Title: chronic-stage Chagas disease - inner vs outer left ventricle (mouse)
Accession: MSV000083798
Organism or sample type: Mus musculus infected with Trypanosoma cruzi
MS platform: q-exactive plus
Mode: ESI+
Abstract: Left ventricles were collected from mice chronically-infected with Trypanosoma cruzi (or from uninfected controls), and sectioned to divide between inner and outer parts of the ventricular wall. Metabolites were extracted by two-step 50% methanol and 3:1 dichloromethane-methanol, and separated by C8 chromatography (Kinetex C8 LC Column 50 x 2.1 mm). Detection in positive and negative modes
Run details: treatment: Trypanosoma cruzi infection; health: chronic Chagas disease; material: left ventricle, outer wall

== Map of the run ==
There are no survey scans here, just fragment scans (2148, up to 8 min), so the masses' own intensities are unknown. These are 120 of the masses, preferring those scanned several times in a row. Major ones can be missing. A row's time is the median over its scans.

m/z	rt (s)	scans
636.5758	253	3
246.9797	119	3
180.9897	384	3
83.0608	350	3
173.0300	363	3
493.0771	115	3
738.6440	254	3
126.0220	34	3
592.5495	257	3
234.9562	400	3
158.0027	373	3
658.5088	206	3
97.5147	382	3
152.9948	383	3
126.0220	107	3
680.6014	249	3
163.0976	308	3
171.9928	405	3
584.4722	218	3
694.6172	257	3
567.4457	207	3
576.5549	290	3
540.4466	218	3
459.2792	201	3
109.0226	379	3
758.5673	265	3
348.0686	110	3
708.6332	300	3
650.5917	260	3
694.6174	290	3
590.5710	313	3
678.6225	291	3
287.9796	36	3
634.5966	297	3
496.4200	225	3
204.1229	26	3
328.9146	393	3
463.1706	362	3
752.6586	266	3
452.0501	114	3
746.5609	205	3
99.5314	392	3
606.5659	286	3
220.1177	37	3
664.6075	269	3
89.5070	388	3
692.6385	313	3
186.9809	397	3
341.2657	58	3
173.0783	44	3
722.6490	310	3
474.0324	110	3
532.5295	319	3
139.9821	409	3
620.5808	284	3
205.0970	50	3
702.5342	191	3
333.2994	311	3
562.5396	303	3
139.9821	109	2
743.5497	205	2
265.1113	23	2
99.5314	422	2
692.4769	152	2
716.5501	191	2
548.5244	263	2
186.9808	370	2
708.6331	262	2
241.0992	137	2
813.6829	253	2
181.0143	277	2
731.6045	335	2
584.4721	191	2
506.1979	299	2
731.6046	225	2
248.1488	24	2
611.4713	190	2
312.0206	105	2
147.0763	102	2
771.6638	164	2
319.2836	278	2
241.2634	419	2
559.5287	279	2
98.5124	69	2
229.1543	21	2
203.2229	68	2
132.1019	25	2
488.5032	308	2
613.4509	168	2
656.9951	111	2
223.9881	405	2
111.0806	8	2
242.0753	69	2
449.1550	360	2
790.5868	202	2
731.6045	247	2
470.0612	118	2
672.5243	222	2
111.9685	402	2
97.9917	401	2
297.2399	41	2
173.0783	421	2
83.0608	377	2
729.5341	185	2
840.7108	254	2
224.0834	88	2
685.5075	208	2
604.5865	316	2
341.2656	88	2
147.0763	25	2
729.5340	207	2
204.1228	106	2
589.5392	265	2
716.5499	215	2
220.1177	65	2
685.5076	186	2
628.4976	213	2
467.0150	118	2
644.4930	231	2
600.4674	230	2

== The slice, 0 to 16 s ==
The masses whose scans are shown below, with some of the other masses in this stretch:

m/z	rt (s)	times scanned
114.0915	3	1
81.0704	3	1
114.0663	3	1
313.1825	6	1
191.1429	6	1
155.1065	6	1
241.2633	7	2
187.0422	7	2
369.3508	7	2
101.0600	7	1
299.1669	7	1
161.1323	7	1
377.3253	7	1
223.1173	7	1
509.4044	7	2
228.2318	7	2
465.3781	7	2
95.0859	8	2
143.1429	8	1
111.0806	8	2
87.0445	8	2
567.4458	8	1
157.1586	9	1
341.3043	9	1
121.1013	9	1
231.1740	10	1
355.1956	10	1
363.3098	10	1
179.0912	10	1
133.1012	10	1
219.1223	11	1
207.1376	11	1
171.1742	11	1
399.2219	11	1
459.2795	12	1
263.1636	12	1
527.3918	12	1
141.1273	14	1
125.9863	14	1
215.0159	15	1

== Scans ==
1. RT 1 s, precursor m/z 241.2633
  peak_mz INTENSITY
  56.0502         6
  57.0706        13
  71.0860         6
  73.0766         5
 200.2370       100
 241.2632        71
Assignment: The ion is C15H33N2+. (p = 0.97).
Fragment ions:
- 56.0502 C3H6N+ loss of C12H27N
- 57.0706 C4H9+ loss of C11H24N2
- 71.0860 C5H11+ loss of C10H22N2
- 73.0766 C3H9N2+ loss of C12H24
- 200.2370 C13H30N+ loss of C2H3N
- 241.2632 precursor

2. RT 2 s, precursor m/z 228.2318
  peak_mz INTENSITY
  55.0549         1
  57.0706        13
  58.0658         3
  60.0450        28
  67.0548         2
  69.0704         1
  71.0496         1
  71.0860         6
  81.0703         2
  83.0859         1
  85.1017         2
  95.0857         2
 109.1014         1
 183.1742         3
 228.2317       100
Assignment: The ion is C14H30NO+. (p = 0.99).
Fragment ions:
- 55.0549 C4H7+ loss of C10H23NO
- 57.0706 C4H9+ loss of C10H21NO
- 58.0658 C3H8N+ loss of C11H22O
- 60.0450 C2H6NO+ loss of C12H24
- 67.0548 C5H7+
- 69.0704 C5H9+ loss of C9H21NO
- 71.0496 C4H7O+ loss of C10H23N
- 71.0860 C5H11+ loss of C9H19NO
- 81.0703 C6H9+
- 85.1017 C6H13+ loss of C8H17NO
- 95.0857 C7H11+
- 109.1014 C8H13+
- 183.1742 C12H23O+ loss of C2H7N
- 228.2317 precursor

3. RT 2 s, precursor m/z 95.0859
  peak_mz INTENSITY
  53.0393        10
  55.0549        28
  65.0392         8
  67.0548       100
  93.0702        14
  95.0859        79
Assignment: The ion is C7H11+. (p = 1.00).
Fragment ions:
- 53.0393 C4H5+ loss of C3H6
- 55.0549 C4H7+ loss of C3H4
- 65.0392 C5H5+ loss of C2H6
- 67.0548 C5H7+ loss of C2H4
- 95.0859 precursor

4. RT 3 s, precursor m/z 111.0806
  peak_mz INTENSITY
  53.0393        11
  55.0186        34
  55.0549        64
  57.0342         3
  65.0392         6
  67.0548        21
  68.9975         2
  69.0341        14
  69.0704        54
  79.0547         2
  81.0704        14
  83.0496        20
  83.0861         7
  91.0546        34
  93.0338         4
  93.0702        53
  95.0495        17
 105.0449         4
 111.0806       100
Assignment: Ion C7H11O+, likely [M+H]+ of C7H10O; structure open. (p = 0.75).
Fragment ions:
- 53.0393 C4H5+ loss of C3H6O
- 55.0186 C3H3O+ loss of C4H8
- 55.0549 C4H7+ loss of C3H4O
- 57.0342 C3H5O+ loss of C4H6
- 65.0392 C5H5+ loss of C2H6O
- 67.0548 C5H7+ loss of C2H4O
- 69.0341 C4H5O+ loss of C3H6
- 69.0704 C5H9+ loss of C2H2O
- 81.0704 C6H9+ loss of CH2O
- 83.0496 C5H7O+ loss of C2H4
- 83.0861 C6H11+ loss of CO
- 93.0702 C7H9+ loss of H2O
- 95.0495 C6H7O+ loss of CH4
- 111.0806 precursor

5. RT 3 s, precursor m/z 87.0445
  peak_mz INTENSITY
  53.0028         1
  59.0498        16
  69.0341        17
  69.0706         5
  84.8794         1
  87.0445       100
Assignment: Ion C4H7O2+, likely [M+H]+ of C4H6O2; structure open. (p = 0.98).
Fragment ions:
- 53.0028 C3HO+
- 59.0498 C3H7O+ loss of CO
- 69.0341 C4H5O+ loss of H2O
- 87.0445 precursor

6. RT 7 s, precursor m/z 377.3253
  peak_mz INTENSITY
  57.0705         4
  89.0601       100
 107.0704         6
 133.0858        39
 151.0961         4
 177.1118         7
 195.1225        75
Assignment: Ion C21H45O5+, likely [M+H]+ of C21H44O5; structure open. (p = 0.98).
Chance of each structure for C21H44O5 [M+H]+:
- 2-[2-[2-(2-tridecoxyethoxy)ethoxy]ethoxy]ethanol, CCCCCCCCCCCCCOCCOCCOCCOCCO: 0.46
- 2-[2-[2-[2-(11-methyldodecoxy)ethoxy]ethoxy]ethoxy]ethanol, CC(C)CCCCCCCCCCOCCOCCOCCOCCO: 0.03
- not listed: 0.51
Fragment ions:
- 57.0705 C4H9+
- 107.0704 C4H11O3+
- 151.0961 C6H15O4+
- 195.1225 C8H19O5+ loss of C13H26

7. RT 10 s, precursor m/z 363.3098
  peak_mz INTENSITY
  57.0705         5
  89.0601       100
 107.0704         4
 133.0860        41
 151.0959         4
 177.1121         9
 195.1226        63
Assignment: Ion C20H43O5+, likely [M+H]+ of C20H42O5; structure open. (p = 0.98).
Fragment ions:
- 57.0705 C4H9+
- 107.0704 C4H11O3+
- 195.1226 C8H19O5+ loss of C12H24

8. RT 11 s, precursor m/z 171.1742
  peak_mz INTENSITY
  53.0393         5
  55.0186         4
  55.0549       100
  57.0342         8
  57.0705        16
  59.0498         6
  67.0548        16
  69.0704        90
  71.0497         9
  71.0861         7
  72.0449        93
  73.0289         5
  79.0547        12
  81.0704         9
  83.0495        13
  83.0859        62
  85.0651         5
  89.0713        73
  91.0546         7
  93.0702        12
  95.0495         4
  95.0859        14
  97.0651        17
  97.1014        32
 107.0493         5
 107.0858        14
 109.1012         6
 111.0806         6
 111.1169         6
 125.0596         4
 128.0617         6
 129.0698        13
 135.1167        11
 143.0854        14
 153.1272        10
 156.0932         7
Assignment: Ion C11H23O+, likely [M+H]+ of C11H22O; structure open. (p = 0.98).
Fragment ions:
- 53.0393 C4H5+
- 55.0549 C4H7+ loss of C7H16O
- 57.0342 C3H5O+ loss of C8H18
- 57.0705 C4H9+ loss of C7H14O
- 59.0498 C3H7O+ loss of C8H16
- 67.0548 C5H7+
- 69.0704 C5H9+ loss of C6H14O
- 71.0497 C4H7O+ loss of C7H16
- 71.0861 C5H11+ loss of C6H12O
- 81.0704 C6H9+
- 83.0859 C6H11+ loss of C5H12O
- 85.0651 C5H9O+ loss of C6H14
- 97.1014 C7H13+ loss of C4H10O
- 109.1012 C8H13+
- 111.1169 C8H15+ loss of C3H8O

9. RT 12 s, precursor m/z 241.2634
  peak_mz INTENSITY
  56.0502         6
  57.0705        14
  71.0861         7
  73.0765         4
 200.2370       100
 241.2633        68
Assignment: The ion is C15H33N2+. (p = 0.97).
Fragment ions:
- 56.0502 C3H6N+ loss of C12H27N
- 57.0705 C4H9+ loss of C11H24N2
- 71.0861 C5H11+ loss of C10H22N2
- 73.0765 C3H9N2+ loss of C12H24
- 200.2370 C13H30N+ loss of C2H3N
- 241.2633 precursor

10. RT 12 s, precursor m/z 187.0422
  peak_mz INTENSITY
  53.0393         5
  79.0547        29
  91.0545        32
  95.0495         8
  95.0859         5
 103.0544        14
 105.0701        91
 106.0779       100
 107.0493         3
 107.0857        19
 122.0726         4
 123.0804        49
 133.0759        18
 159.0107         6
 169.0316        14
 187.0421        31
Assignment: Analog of p-Toluenesulfonic acid (Cc1ccc(S(=O)(=O)O)cc1); mass difference +14.0157, +CH2. (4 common, 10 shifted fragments) So [M+H]+ of C8H10O3S. Suggests one more CH2 (methylated form or homolog). The scaffold is a hypothesis.
Fragment ions:
- 79.0547 C6H7+ loss of C2H4O3S
- 91.0545 C7H7+ loss of CH4O3S
- 95.0495 C6H7O+ loss of C2H4O2S
- 95.0859 C7H11+ loss of CO3S
- 105.0701 C8H9+ loss of H2O3S
- 106.0779 C8H10+•
- 107.0857 C8H11+ loss of SO3
- 123.0804 C8H11O+ loss of O2S
- 159.0107 C6H7O3S+ loss of C2H4
- 169.0316 C8H9O2S+ loss of H2O
- 187.0421 precursor

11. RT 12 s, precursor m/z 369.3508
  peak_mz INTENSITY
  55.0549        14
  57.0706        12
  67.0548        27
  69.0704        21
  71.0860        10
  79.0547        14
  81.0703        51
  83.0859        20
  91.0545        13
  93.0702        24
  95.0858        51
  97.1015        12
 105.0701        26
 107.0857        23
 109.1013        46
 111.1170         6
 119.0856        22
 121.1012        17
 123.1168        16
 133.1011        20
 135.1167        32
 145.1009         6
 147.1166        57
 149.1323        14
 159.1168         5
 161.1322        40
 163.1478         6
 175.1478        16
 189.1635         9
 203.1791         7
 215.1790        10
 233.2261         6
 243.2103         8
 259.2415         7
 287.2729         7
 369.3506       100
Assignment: The ion is C27H45+. (p = 1.00). Likely class: Steroids and steroid derivatives.
Fragment ions:
- 55.0549 C4H7+
- 57.0706 C4H9+
- 67.0548 C5H7+
- 69.0704 C5H9+
- 71.0860 C5H11+
- 79.0547 C6H7+
- 81.0703 C6H9+
- 83.0859 C6H11+
- 91.0545 C7H7+
- 93.0702 C7H9+
- 95.0858 C7H11+
- 97.1015 C7H13+
- 105.0701 C8H9+
- 107.0857 C8H11+
- 109.1013 C8H13+
- 111.1170 C8H15+
- 119.0856 C9H11+
- 121.1012 C9H13+
- 123.1168 C9H15+
- 135.1167 C10H15+
- 145.1009 C11H13+
- 147.1166 C11H15+
- 149.1323 C11H17+
- 159.1168 C12H15+
- 161.1322 C12H17+
- 163.1478 C12H19+
- 175.1478 C13H19+ loss of C14H26
- 189.1635 C14H21+ loss of C13H24
- 203.1791 C15H23+ loss of C12H22
- 215.1790 C16H23+ loss of C11H22
- 233.2261 C17H29+ loss of C10H16
- 243.2103 C18H27+ loss of C9H18
- 259.2415 C19H31+ loss of C8H14
- 287.2729 C21H35+ loss of C6H10
- 369.3506 precursor

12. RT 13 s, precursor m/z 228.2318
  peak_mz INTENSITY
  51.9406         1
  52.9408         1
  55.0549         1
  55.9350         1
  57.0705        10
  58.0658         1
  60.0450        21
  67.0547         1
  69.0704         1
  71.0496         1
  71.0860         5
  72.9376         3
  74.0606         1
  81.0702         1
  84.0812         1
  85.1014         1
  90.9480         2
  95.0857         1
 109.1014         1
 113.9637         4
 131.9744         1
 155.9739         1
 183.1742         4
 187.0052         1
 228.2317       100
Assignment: The ion is C14H30NO+. (p = 0.99).
Fragment ions:
- 55.0549 C4H7+ loss of C10H23NO
- 57.0705 C4H9+ loss of C10H21NO
- 58.0658 C3H8N+ loss of C11H22O
- 60.0450 C2H6NO+ loss of C12H24
- 67.0547 C5H7+
- 69.0704 C5H9+ loss of C9H21NO
- 71.0496 C4H7O+ loss of C10H23N
- 71.0860 C5H11+ loss of C9H19NO
- 81.0702 C6H9+
- 85.1014 C6H13+ loss of C8H17NO
- 95.0857 C7H11+
- 183.1742 C12H23O+ loss of C2H7N
- 228.2317 precursor

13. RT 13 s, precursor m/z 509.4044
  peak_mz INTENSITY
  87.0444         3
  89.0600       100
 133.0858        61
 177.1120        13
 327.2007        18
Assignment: Ion C27H57O8+, likely [M+H]+ of C27H56O8; structure open. (p = 0.97). Likely class: Organooxygen compounds.
Chance of each structure for C27H56O8 [M+H]+:
- CCCCCCCCCCCCCOCCOCCOCCOCCOCCOCCOCCO: 0.17
- CCCCCCCCCCCC(C)OCCOCCOCCOCCOCCOCCOCCO (in silico): 0.08
- CC(C)CCCCCCCCCCOCCOCCOCCOCCOCCOCCOCCO: 0.04
- not listed: 0.71
Fragment ions:
- 327.2007 C14H31O8+ loss of C13H26

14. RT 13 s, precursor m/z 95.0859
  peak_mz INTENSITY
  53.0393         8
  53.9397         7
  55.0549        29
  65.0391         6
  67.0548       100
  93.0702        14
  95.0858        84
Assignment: The ion is C7H11+. (p = 1.00).
Fragment ions:
- 53.0393 C4H5+ loss of C3H6
- 55.0549 C4H7+ loss of C3H4
- 65.0391 C5H5+ loss of C2H6
- 67.0548 C5H7+ loss of C2H4
- 95.0858 precursor

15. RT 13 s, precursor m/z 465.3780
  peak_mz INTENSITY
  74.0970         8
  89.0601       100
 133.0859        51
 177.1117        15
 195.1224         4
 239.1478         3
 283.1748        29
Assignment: Ion C25H53O7+, likely [M+H]+ of C25H52O7; structure open. (p = 0.99). Likely class: Organooxygen compounds.
Chance of each structure for C25H52O7 [M+H]+:
- CCCCCCCCCCCCCOCCOCCOCCOCCOCCOCCO: 0.18
- CCCCCCCCCCCC(C)OCCOCCOCCOCCOCCOCCO (in silico): 0.09
- not listed: 0.73
Fragment ions:
- 283.1748 C12H27O7+ loss of C13H26

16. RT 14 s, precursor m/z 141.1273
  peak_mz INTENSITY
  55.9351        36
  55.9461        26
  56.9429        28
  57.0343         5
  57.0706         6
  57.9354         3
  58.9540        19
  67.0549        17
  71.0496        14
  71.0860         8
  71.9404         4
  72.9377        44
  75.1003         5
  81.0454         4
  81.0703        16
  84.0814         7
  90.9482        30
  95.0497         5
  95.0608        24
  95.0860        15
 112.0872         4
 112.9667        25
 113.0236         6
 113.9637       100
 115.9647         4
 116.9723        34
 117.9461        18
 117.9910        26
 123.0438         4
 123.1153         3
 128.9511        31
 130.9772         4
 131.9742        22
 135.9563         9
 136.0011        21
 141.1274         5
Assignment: Ion formula probably C9H17O+. Much of the strong signal is not assigned to this ion.

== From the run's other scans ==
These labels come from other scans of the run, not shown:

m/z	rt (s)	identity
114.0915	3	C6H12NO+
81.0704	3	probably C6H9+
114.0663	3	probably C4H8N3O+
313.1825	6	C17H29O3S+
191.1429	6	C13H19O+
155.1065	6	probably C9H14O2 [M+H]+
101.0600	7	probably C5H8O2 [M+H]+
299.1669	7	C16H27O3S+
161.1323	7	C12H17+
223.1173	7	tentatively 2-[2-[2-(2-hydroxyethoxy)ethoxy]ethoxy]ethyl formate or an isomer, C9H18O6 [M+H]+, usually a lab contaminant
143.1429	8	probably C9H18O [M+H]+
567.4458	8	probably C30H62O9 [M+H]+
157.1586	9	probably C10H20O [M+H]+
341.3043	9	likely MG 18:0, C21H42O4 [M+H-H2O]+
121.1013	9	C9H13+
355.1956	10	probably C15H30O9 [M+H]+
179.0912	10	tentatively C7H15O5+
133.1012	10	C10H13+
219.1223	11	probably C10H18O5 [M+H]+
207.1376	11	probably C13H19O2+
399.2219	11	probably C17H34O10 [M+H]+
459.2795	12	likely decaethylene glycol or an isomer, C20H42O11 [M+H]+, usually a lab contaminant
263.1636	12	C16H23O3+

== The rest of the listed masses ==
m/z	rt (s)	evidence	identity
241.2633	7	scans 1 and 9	C15H33N2+
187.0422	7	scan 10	probably C8H10O3S [M+H]+
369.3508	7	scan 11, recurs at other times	C27H45+ (perhaps background, or a peak's tail)
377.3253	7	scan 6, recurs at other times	probably C21H44O5 [M+H]+ (perhaps background, or a peak's tail)
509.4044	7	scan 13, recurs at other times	probably C27H56O8 [M+H]+ (perhaps background, or a peak's tail)
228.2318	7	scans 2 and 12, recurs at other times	C14H30NO+ (perhaps background, or a peak's tail)
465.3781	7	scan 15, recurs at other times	probably C25H52O7 [M+H]+ (perhaps background, or a peak's tail)
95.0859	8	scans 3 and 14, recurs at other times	C7H11+ (perhaps background, or a peak's tail)
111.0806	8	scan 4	probably C7H10O [M+H]+
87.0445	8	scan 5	probably C4H6O2 [M+H]+
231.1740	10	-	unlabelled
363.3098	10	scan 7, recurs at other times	probably C20H42O5 [M+H]+ (perhaps background, or a peak's tail)
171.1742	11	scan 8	probably C11H22O [M+H]+
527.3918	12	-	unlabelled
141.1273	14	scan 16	tentatively C9H17O+ (the spectrum may be mixed)
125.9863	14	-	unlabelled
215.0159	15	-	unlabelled